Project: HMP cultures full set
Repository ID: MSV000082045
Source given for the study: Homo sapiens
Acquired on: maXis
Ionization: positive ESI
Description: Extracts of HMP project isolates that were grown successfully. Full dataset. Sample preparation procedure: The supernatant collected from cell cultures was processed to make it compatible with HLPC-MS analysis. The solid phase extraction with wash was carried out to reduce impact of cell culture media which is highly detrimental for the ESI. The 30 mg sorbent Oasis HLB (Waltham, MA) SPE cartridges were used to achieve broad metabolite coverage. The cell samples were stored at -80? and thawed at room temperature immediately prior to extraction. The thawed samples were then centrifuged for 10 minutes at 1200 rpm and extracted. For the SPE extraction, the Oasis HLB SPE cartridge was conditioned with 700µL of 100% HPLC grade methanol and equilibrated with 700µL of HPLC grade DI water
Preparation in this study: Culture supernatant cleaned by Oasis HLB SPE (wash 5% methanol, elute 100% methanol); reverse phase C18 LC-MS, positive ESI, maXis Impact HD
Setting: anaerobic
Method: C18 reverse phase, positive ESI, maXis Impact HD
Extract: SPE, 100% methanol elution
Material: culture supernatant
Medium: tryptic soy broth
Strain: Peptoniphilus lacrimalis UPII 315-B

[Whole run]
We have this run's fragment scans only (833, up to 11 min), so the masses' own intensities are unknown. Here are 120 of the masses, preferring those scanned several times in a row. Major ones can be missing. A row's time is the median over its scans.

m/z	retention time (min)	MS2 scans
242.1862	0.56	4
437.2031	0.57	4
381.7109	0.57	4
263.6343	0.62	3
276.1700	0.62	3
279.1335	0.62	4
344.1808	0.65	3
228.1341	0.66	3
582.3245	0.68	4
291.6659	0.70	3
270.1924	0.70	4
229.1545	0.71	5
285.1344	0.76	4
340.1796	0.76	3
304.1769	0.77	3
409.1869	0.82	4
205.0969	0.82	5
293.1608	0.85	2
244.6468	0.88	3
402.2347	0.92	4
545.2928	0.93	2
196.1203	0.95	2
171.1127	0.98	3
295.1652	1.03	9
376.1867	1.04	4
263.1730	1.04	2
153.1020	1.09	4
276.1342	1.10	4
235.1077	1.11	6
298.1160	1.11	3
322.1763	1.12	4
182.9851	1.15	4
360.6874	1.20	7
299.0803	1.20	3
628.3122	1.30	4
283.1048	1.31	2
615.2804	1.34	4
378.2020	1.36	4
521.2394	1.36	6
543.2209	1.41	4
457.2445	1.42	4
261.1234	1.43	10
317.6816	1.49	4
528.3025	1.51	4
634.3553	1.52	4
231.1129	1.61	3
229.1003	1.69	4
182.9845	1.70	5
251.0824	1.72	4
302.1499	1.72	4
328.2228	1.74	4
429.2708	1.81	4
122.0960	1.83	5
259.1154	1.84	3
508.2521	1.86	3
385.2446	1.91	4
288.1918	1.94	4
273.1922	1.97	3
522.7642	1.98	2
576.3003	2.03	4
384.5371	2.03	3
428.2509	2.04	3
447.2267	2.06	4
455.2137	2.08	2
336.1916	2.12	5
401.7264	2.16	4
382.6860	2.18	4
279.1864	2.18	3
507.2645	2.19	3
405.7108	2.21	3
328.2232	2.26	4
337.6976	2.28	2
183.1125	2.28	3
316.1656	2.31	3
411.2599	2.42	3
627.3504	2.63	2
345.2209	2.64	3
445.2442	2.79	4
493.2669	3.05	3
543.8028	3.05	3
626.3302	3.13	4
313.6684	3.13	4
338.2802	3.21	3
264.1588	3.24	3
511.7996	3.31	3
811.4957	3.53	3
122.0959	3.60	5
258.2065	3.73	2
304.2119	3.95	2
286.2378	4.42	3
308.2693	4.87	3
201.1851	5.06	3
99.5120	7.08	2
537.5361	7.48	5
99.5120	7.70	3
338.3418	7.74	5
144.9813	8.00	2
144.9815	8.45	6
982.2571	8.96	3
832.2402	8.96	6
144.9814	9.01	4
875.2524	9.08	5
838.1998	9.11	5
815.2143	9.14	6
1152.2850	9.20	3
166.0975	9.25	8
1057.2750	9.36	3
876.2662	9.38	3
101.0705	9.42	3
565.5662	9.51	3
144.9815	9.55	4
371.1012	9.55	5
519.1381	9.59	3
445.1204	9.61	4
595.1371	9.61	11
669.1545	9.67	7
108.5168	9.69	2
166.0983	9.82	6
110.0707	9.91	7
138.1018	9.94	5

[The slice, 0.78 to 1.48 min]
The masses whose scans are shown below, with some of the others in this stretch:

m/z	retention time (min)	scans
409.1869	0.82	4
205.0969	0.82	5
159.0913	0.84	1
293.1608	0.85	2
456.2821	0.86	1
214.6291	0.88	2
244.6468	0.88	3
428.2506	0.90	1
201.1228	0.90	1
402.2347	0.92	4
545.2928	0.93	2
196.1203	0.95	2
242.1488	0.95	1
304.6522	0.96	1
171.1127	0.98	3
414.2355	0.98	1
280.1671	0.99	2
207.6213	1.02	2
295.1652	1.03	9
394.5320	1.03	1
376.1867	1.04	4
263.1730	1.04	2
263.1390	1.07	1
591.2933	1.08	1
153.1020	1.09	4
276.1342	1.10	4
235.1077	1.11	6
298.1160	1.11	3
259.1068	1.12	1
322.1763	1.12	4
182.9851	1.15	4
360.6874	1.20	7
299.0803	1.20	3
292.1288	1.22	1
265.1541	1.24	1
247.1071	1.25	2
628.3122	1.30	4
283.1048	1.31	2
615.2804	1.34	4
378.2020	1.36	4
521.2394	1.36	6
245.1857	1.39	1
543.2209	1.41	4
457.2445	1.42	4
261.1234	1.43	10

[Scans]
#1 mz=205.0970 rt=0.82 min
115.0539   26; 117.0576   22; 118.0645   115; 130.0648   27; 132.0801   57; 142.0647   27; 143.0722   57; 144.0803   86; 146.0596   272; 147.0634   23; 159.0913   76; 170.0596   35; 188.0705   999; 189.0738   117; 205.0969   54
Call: Assigned ions: 188.0705 C11H10NO2+, 159.0913 C10H11N2+, 146.0596 C9H8NO+, 144.0803 C10H10N+, 132.0801 C9H10N+, 118.0645 C8H8N+. Neutral formula C11H12N2O2 ([M+H]+); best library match Tryptophan, SMILES NC(Cc1c[nH]c2ccccc12)C(=O)O. Could also be O=C(O)CNCc1c[nH]c2ccccc12. (Organoheterocyclic compounds > Indoles and derivatives)

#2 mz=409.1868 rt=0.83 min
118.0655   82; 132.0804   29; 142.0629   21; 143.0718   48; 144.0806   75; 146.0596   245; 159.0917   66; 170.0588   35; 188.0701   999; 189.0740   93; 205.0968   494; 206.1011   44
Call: Appears at about the same time as scan 1, and together they fit one molecule, C11H12N2O2, as [M+H]+ there and [2M+H]+ here. So this ion is probably C22H25N4O4+.

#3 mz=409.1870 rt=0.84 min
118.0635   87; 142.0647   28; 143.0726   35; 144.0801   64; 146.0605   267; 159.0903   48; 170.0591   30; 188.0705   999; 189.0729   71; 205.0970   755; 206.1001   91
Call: Appears at about the same time as scan 1, and together they fit one molecule, C11H12N2O2, as [M+H]+ there and [2M+H]+ here. The ion is then C22H25N4O4+.

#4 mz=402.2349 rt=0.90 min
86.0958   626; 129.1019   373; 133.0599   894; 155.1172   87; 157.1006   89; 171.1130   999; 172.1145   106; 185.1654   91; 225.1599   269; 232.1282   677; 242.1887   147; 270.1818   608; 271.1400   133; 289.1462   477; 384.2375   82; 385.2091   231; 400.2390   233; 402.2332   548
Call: Assigned product ions: 232.1282 C9H18N3O4+, 171.1130 C8H15N2O2+, 133.0599 C4H9N2O3+. Likely formula C17H31N5O6 ([M+H]+, ion C17H32N5O6+). (p = 0.96). Likely class: Polypeptides.
Candidates for C17H31N5O6 [M+H]+, with the chance of each:
  CCC(C)C(N)C(=O)NCC(=O)NC(C(=O)NC(CC(N)=O)C(=O)O)C(C)C (in silico) (7%)
  CC(C)CC(N)C(=O)NCC(=O)NC(C(=O)NC(CC(N)=O)C(=O)O)C(C)C (in silico) (5%)
  none of these (88%)

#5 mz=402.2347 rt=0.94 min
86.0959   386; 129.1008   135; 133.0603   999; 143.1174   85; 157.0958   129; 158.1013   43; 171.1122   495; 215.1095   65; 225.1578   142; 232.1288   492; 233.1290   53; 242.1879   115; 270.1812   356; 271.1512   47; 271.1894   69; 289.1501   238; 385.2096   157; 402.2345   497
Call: Fragment formulas: 171.1122 C8H15N2O2+, 133.0603 C4H9N2O3+. Likely formula C17H31N5O6 ([M+H]+, ion C17H32N5O6+). (p = 0.97). Likely class: Polypeptides.
Candidates for C17H31N5O6 [M+H]+, with the chance of each:
  CCC(C)C(N)C(=O)NCC(=O)NC(C(=O)NC(CC(N)=O)C(=O)O)C(C)C (in silico) (7%)
  CC(C)CC(N)C(=O)NCC(=O)NC(C(=O)NC(CC(N)=O)C(=O)O)C(C)C (in silico) (5%)
  none of these (88%)

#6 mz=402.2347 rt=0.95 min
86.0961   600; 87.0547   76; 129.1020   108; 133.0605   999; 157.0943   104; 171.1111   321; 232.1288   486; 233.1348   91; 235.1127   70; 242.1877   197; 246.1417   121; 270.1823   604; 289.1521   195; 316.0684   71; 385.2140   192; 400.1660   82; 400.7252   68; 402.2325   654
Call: Assigned product ions: 232.1288 C9H18N3O4+, 133.0605 C4H9N2O3+, 86.0961 C5H12N+. Likely formula C17H31N5O6 ([M+H]+, ion C17H32N5O6+). (p = 0.95). Likely class: Polypeptides.
Candidates for C17H31N5O6 [M+H]+, with the chance of each:
  CCC(C)C(N)C(=O)NCC(=O)NC(C(=O)NC(CC(N)=O)C(=O)O)C(C)C (in silico) (7%)
  CC(C)CC(N)C(=O)NCC(=O)NC(C(=O)NC(CC(N)=O)C(=O)O)C(C)C (in silico) (5%)
  none of these (88%)

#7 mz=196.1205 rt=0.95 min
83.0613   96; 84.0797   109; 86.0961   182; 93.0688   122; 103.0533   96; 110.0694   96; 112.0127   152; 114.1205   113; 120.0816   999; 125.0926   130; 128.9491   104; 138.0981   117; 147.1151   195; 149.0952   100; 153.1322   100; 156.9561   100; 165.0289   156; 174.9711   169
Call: Low-mass fragments fit 120.0816 C8H10N+, 86.0961 C5H12N+, 83.0613 C4H7N2+. Commonly read as 120.0816 (phenylalanine immonium), 86.0961 (leucine or isoleucine immonium), though other structures fit.

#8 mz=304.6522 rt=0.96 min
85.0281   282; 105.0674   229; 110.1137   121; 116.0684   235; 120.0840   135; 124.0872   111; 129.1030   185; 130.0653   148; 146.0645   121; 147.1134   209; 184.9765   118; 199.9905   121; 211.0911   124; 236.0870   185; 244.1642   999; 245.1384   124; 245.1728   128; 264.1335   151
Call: Low-mass fragments fit 85.0281 C4H5O2+.

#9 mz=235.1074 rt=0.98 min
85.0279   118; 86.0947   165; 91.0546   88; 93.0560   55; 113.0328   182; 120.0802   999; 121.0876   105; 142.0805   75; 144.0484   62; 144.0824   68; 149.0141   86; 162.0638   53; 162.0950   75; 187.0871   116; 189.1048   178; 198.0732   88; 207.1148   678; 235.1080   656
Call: Likely formula C12H14N2O3 ([M+H]+, ion C12H15N2O3+). A better scan would help confirm this. (p = 0.78)

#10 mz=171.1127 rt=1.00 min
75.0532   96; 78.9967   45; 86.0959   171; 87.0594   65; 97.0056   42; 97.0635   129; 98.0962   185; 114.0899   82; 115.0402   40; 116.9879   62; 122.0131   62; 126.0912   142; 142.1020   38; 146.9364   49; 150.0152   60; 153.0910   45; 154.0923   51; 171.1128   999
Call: Peaks explained: 126.0912 C7H12NO+, 98.0962 C6H12N+, 86.0959 C5H12N+. Likely formula C8H14N2O2 ([M+H]+, ion C8H15N2O2+). (p = 0.95). Likely class: Carboxylic acids and derivatives.
Candidates for C8H14N2O2 [M+H]+, with the chance of each:
  Levetiracetam, CCC(C(N)=O)N1CCCC1=O (39%)
  3-butylpiperazine-2,5-dione, CCCCC1NC(=O)CNC1=O (7%)
  CC1CC1CC(=O)NCC(N)=O (in silico) (4%)
  none of these (50%)

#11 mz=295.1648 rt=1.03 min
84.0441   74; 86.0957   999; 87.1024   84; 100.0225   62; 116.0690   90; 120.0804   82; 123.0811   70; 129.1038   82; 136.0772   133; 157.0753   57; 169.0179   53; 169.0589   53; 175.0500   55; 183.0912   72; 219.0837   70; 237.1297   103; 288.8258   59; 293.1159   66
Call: Fragments: 183.0912 C12H11N2+, 157.0753 C10H9N2+, 123.0811 C8H11O+, 120.0804 C8H10N+, 86.0957 C5H12N+, 84.0441 C4H6NO+. Likely formula C15H22N2O4 ([M+H]+, ion C15H23N2O4+). (p = 0.90). Likely class: Carboxylic acids and derivatives.
Candidates for C15H22N2O4 [M+H]+, with the chance of each:
  H-Leu-Tyr-OH, CC(C)CC(N)C(=O)NC(Cc1ccc(O)cc1)C(=O)O (20%)
  Ile-Tyr, CCC(C)C(N)C(=O)NC(Cc1ccc(O)cc1)C(=O)O (3%)
  none of these (77%)

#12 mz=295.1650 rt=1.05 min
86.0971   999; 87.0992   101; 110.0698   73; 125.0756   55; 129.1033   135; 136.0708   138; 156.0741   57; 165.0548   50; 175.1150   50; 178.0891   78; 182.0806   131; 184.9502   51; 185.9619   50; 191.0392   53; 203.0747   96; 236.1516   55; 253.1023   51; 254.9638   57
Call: Peaks explained: 182.0806 C9H12NO3+, 86.0971 C5H12N+. Likely formula C15H22N2O4 ([M+H]+, ion C15H23N2O4+). (p = 0.97). Likely class: Carboxylic acids and derivatives.
Candidates for C15H22N2O4 [M+H]+, with the chance of each:
  H-Leu-Tyr-OH, CC(C)CC(N)C(=O)NC(Cc1ccc(O)cc1)C(=O)O (19%)
  Ile-Tyr, CCC(C)C(N)C(=O)NC(Cc1ccc(O)cc1)C(=O)O (11%)
  none of these (70%)

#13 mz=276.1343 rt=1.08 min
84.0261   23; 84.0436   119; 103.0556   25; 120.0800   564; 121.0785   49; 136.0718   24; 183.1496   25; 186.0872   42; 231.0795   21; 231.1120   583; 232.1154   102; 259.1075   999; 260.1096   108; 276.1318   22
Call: Fragments: 259.1075 C14H15N2O3+, 231.1120 C13H15N2O2+, 120.0800 C8H10N+, 84.0436 C4H6NO+. Ion formula C14H18N3O3+; adduct and structure open. (p = 1.00) Likely class: Carboxylic acids and derivatives.

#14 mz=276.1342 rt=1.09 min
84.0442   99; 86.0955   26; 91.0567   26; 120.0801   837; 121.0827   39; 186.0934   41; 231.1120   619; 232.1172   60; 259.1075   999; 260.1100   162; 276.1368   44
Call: Fragment formulas: 259.1075 C14H15N2O3+, 231.1120 C13H15N2O2+, 120.0801 C8H10N+. Ion formula C14H18N3O3+; adduct and structure open. (p = 1.00) Likely class: Carboxylic acids and derivatives.

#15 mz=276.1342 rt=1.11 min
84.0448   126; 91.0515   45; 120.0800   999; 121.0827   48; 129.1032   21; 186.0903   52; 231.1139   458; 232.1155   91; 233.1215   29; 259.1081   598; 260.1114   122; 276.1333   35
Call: Fragments: 259.1081 C14H15N2O3+, 231.1139 C13H15N2O2+, 186.0903 C12H12NO+, 120.0800 C8H10N+, 84.0448 C4H6NO+. Ion formula C14H18N3O3+; adduct and structure open. (p = 1.00) Likely class: Carboxylic acids and derivatives.

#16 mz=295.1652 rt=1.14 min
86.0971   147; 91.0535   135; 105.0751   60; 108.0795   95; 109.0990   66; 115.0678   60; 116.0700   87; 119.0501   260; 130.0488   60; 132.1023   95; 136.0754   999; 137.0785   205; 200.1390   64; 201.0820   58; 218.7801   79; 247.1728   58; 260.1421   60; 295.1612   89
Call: Likely formula C15H22N2O4 ([M+H]+, ion C15H23N2O4+). (p = 0.98). Likely class: Carboxylic acids and derivatives.
Candidates for C15H22N2O4 [M+H]+, with the chance of each:
  H-Tyr-Leu-OH, CC(C)CC(NC(=O)C(N)Cc1ccc(O)cc1)C(=O)O (15%)
  H-Tyr-Ile-OH, CCC(C)C(NC(=O)C(N)Cc1ccc(O)cc1)C(=O)O (7%)
  CCCCC(NC(=O)C(N)Cc1ccc(O)cc1)C(=O)O (3%)
  none of these (75%)

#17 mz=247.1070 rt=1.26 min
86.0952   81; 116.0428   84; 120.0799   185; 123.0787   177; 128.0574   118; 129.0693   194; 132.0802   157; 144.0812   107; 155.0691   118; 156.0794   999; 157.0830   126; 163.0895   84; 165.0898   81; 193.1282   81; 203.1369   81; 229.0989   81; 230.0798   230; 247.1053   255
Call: Assigned ions: 230.0798 C13H12NO3+, 156.0794 C11H10N+. Ion formula C13H15N2O3+; adduct and structure open. Possibly formed in the source. (p = 0.99)

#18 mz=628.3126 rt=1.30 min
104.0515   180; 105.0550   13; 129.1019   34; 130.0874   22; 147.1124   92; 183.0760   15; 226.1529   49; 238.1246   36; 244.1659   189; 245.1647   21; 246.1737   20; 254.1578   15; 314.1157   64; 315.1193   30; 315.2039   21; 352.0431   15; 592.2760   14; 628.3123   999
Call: Fragments: 244.1659 C11H22N3O3+, 104.0515 C4H10NS+. Likely formula C27H45N7O8S ([M+H]+, ion C27H46N7O8S+). (p = 0.92). Likely class: Polypeptides.
Candidates for C27H45N7O8S [M+H]+, with the chance of each:
  CSCCC(NC(=O)C(C)NC(=O)C1CCC(=O)N1)C(=O)NC(C)C(=O)N1CCCC1C(=O)NC(CCCCN)C(=O)O (in silico) (20%)
  none of these (80%)

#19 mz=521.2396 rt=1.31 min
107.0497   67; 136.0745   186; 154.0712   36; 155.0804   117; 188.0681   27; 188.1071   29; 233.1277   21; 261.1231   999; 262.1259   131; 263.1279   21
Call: Assigned ions: 261.1231 C14H17N2O3+, 155.0804 C7H11N2O2+, 136.0745 C8H10NO+. Ion formula C28H33N4O6+; adduct and structure open. (p = 1.00) Likely class: Carboxylic acids and derivatives.

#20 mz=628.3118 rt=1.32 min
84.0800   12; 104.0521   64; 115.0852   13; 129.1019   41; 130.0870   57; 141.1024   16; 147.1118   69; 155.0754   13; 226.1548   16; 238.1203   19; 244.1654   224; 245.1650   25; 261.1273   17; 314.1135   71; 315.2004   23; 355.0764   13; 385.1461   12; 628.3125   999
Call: Assigned product ions: 244.1654 C11H22N3O3+, 147.1118 C6H15N2O2+, 130.0870 C6H12NO2+, 104.0521 C4H10NS+. Likely formula C27H45N7O8S ([M+H]+, ion C27H46N7O8S+). (p = 0.92). Likely class: Polypeptides.
Candidates for C27H45N7O8S [M+H]+, with the chance of each:
  CSCCC(NC(=O)C(C)NC(=O)C1CCC(=O)N1)C(=O)NC(C)C(=O)N1CCCC1C(=O)NC(CCCCN)C(=O)O (in silico) (20%)
  none of these (80%)

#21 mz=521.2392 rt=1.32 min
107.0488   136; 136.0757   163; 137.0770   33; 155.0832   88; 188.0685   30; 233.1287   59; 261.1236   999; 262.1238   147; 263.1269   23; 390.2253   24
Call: Assigned product ions: 261.1236 C14H17N2O3+, 136.0757 C8H10NO+. Ion formula C28H33N4O6+; adduct and structure open. (p = 1.00) Likely class: Carboxylic acids and derivatives.

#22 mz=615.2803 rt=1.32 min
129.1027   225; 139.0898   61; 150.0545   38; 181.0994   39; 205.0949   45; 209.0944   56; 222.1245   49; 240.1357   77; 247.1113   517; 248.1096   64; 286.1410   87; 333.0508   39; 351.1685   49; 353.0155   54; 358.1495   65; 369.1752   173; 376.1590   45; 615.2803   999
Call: Fragment formulas: 369.1752 C16H25N4O6+, 129.1027 C6H13N2O+. Likely formula C26H42N6O9S ([M+H]+, ion C26H43N6O9S+). (p = 0.91). Likely class: Polypeptides.
Candidates for C26H42N6O9S [M+H]+, with the chance of each:
  CSCCC(NC(=O)C1CCCN1C(=O)C(CCC(=O)O)NC(=O)C(CCCCN)NC(=O)C1CCC(=O)N1)C(=O)O (in silico) (23%)
  none of these (77%)

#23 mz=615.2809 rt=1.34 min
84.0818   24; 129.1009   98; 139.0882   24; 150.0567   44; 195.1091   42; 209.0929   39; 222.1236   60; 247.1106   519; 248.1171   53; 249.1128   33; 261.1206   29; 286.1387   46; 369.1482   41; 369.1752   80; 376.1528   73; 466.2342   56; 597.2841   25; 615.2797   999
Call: Assigned ions: 369.1752 C16H25N4O6+, 222.1236 C11H16N3O2+, 209.0929 C10H13N2O3+, 195.1091 C5H15N4O4+. Likely formula C26H42N6O9S ([M+H]+, ion C26H43N6O9S+). (p = 0.90).
Candidates for C26H42N6O9S [M+H]+, with the chance of each:
  CSCCC(NC(=O)C1CCCN1C(=O)C(CCC(=O)O)NC(=O)C(CCCCN)NC(=O)C1CCC(=O)N1)C(=O)O (in silico) (23%)
  none of these (77%)

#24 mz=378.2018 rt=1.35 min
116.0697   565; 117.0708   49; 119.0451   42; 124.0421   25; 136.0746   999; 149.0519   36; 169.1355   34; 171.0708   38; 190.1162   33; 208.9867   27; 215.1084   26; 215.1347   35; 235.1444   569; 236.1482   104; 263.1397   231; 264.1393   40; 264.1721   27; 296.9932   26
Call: Fragments: 264.1393 C18H18NO+, 263.1397 C14H19N2O3+, 235.1444 C13H19N2O2+, 136.0746 C8H10NO+, 119.0451 C3H7N2O3+, 116.0697 C5H10NO2+. Likely formula C19H27N3O5 ([M+H]+, ion C19H28N3O5+). (p = 0.96). Likely class: Carboxylic acids and derivatives.
Candidates for C19H27N3O5 [M+H]+, with the chance of each:
  Tyr-Val-Pro, CC(C)C(NC(=O)C(N)Cc1ccc(O)cc1)C(=O)N1CCCC1C(=O)O (14%)
  Val-Tyr-Pro, CC(C)C(N)C(=O)NC(Cc1ccc(O)cc1)C(=O)N1CCCC1C(=O)O (7%)
  none of these (79%)

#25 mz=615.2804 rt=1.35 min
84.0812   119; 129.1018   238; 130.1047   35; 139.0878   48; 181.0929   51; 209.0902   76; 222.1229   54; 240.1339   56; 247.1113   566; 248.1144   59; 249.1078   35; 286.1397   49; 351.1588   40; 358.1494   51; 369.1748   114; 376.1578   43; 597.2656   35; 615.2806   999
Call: Assigned product ions: 240.1339 C11H18N3O3+, 129.1018 C6H13N2O+, 84.0812 C5H10N+. Likely formula C26H42N6O9S ([M+H]+, ion C26H43N6O9S+). (p = 0.93).
Candidates for C26H42N6O9S [M+H]+, with the chance of each:
  CSCCC(NC(=O)C1CCCN1C(=O)C(CCC(=O)O)NC(=O)C(CCCCN)NC(=O)C1CCC(=O)N1)C(=O)O (in silico) (23%)
  none of these (77%)

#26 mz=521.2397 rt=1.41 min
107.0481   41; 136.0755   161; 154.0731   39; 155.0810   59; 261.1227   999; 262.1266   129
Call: Fragments: 261.1227 C14H17N2O3+, 155.0810 C7H11N2O2+, 136.0755 C8H10NO+, 107.0481 C7H7O+. Ion formula C28H33N4O6+; adduct and structure open. (p = 1.00) Likely class: Carboxylic acids and derivatives.

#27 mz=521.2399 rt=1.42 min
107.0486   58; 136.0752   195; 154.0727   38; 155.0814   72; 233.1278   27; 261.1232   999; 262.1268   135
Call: Assigned ions: 261.1232 C14H17N2O3+, 136.0752 C8H10NO+. Ion formula C28H33N4O6+; adduct and structure open. (p = 1.00) Likely class: Carboxylic acids and derivatives.

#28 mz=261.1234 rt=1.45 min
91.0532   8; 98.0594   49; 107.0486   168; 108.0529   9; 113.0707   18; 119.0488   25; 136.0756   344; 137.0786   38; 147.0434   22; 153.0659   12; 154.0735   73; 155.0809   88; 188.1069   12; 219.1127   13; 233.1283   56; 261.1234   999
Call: Assigned product ions: 233.1283 C13H17N2O2+, 155.0809 C7H11N2O2+, 136.0756 C8H10NO+, 107.0486 C7H7O+. Level 3: C14H16N2O3 | [M+H]+ | cyclo(tyrosyl-prolyl) or isomer | O=C1C(Cc2ccc(O)cc2)N=C(O)C2CCCN12. Compound class: Organic acids and derivatives > Carboxylic acids and derivatives.

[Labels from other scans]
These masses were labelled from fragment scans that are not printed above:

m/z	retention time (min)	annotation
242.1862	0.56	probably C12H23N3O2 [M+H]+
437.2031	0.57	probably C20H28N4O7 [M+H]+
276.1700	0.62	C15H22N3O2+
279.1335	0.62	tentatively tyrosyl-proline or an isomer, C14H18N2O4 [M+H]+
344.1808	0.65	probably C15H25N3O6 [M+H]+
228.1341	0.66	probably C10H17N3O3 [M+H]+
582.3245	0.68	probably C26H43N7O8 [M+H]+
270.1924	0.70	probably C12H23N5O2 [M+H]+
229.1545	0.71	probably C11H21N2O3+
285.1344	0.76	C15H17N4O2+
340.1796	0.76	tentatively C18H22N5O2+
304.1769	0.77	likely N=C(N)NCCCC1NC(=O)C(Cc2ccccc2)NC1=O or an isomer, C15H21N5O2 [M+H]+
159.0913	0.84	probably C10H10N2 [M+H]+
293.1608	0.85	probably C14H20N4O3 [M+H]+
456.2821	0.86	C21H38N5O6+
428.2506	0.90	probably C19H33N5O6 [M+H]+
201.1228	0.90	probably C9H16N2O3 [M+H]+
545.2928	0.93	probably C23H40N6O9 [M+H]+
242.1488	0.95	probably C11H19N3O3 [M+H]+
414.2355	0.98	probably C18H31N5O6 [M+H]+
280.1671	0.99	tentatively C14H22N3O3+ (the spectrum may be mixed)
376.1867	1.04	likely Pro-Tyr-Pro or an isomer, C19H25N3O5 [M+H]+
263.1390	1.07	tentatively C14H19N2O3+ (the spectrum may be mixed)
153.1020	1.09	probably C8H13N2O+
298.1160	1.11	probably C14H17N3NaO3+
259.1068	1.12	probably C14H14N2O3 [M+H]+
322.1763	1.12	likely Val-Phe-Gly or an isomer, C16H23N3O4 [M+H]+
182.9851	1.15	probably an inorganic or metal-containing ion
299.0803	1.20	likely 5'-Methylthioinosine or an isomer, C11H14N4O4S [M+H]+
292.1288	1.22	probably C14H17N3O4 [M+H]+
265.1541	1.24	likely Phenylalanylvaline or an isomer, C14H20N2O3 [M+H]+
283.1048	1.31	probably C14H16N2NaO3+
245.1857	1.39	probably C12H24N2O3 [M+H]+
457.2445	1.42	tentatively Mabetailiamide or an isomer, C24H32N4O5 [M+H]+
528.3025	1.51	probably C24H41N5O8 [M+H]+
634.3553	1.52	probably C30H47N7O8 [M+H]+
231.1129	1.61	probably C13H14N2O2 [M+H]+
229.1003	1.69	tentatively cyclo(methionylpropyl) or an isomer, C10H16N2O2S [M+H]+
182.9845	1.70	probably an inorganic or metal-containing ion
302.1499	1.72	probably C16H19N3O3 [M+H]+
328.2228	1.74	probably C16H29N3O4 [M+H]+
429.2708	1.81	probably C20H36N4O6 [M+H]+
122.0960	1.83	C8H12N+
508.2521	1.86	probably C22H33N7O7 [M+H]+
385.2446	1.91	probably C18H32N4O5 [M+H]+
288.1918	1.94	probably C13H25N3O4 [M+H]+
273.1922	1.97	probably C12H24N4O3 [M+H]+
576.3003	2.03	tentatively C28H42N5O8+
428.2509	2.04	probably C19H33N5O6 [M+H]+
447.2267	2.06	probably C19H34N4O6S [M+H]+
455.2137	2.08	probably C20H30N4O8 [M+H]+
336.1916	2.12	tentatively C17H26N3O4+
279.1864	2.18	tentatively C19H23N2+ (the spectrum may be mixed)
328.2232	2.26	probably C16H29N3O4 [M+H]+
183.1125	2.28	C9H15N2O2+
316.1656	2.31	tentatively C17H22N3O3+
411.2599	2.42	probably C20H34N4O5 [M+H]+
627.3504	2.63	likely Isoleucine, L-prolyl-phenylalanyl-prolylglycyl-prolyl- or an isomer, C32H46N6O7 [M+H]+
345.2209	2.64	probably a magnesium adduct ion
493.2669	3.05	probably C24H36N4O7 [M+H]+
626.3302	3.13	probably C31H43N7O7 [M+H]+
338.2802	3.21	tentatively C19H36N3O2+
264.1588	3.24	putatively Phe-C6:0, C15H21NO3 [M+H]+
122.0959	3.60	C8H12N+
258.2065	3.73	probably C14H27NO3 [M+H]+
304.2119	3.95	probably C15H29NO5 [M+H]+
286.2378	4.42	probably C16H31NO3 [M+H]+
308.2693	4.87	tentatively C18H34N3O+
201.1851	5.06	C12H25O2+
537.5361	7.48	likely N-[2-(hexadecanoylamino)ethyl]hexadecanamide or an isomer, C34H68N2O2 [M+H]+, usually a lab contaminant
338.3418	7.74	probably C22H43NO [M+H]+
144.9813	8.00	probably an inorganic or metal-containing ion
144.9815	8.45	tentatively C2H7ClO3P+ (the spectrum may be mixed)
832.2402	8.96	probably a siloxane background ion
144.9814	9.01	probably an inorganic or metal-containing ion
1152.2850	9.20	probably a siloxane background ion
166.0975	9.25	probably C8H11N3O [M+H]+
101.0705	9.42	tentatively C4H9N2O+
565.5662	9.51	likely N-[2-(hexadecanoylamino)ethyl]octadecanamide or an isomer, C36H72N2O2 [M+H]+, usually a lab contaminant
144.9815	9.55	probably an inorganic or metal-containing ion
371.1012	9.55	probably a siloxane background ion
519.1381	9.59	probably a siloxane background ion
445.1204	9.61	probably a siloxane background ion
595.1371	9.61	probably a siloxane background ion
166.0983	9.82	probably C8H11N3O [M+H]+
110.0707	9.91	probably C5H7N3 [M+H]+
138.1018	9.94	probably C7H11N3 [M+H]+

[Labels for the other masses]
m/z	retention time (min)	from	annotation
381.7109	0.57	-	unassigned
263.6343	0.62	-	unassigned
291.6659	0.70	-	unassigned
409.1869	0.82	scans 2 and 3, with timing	probably [2M+H]+ of the molecule that gives 205.0969 (putatively Tryptophan or an isomer)
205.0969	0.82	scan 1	putatively Tryptophan or an isomer, C11H12N2O2 [M+H]+
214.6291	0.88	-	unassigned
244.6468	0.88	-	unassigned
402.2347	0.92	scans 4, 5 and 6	probably C17H31N5O6 [M+H]+
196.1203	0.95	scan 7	unassigned
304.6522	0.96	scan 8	unassigned
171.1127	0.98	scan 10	probably C8H14N2O2 [M+H]+
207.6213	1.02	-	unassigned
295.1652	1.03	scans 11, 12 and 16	probably C15H22N2O4 [M+H]+
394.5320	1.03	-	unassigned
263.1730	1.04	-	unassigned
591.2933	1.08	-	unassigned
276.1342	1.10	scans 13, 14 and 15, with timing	probably [M+NH4]+ of the molecule that gives 259.1068 (C14H14N2O3)
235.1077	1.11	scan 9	probably C12H14N2O3 [M+H]+
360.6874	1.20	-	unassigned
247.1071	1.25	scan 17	C13H15N2O3+
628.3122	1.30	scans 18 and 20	probably C27H45N7O8S [M+H]+
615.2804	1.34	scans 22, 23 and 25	probably C26H42N6O9S [M+H]+
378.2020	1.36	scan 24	probably C19H27N3O5 [M+H]+
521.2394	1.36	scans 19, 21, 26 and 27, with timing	probably [2M+H]+ of the molecule that gives 261.1234 (tentatively cyclo(tyrosyl-prolyl) or an isomer)
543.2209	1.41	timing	probably [2M+Na]+ of the molecule that gives 261.1234 (tentatively cyclo(tyrosyl-prolyl) or an isomer)
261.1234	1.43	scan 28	tentatively cyclo(tyrosyl-prolyl) or an isomer, C14H16N2O3 [M+H]+
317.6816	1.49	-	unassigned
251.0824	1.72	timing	probably [M+Na]+ of the molecule that gives 229.1003 (tentatively cyclo(methionylpropyl) or an isomer)
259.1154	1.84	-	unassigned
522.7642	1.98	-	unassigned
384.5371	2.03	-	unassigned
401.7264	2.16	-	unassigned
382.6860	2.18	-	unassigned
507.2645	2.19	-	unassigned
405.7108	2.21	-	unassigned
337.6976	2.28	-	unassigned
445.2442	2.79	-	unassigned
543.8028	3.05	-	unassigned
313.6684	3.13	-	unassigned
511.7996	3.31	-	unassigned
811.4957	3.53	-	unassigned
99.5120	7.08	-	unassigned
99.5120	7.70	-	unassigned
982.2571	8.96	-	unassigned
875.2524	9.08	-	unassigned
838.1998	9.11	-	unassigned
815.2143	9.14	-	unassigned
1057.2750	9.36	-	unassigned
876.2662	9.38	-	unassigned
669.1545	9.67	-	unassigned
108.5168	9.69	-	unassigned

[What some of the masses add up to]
- At 0.82 min, 2 masses probably come from one molecule, putatively Tryptophan or an isomer (C11H12N2O2): 205.0969 [M+H]+ and 409.1869 [2M+H]+.
- At 1.12 min, 2 masses probably come from one molecule, C14H14N2O3: 259.1068 [M+H]+ and 276.1342 [M+NH4]+.
- At 1.43 min, 3 masses probably come from one molecule, tentatively cyclo(tyrosyl-prolyl) or an isomer (C14H16N2O3): 261.1234 [M+H]+, 521.2394 [2M+H]+ and 543.2209 [2M+Na]+.
- At 1.69 min, 2 masses probably come from one molecule, tentatively cyclo(methionylpropyl) or an isomer (C10H16N2O2S): 229.1003 [M+H]+ and 251.0824 [M+Na]+.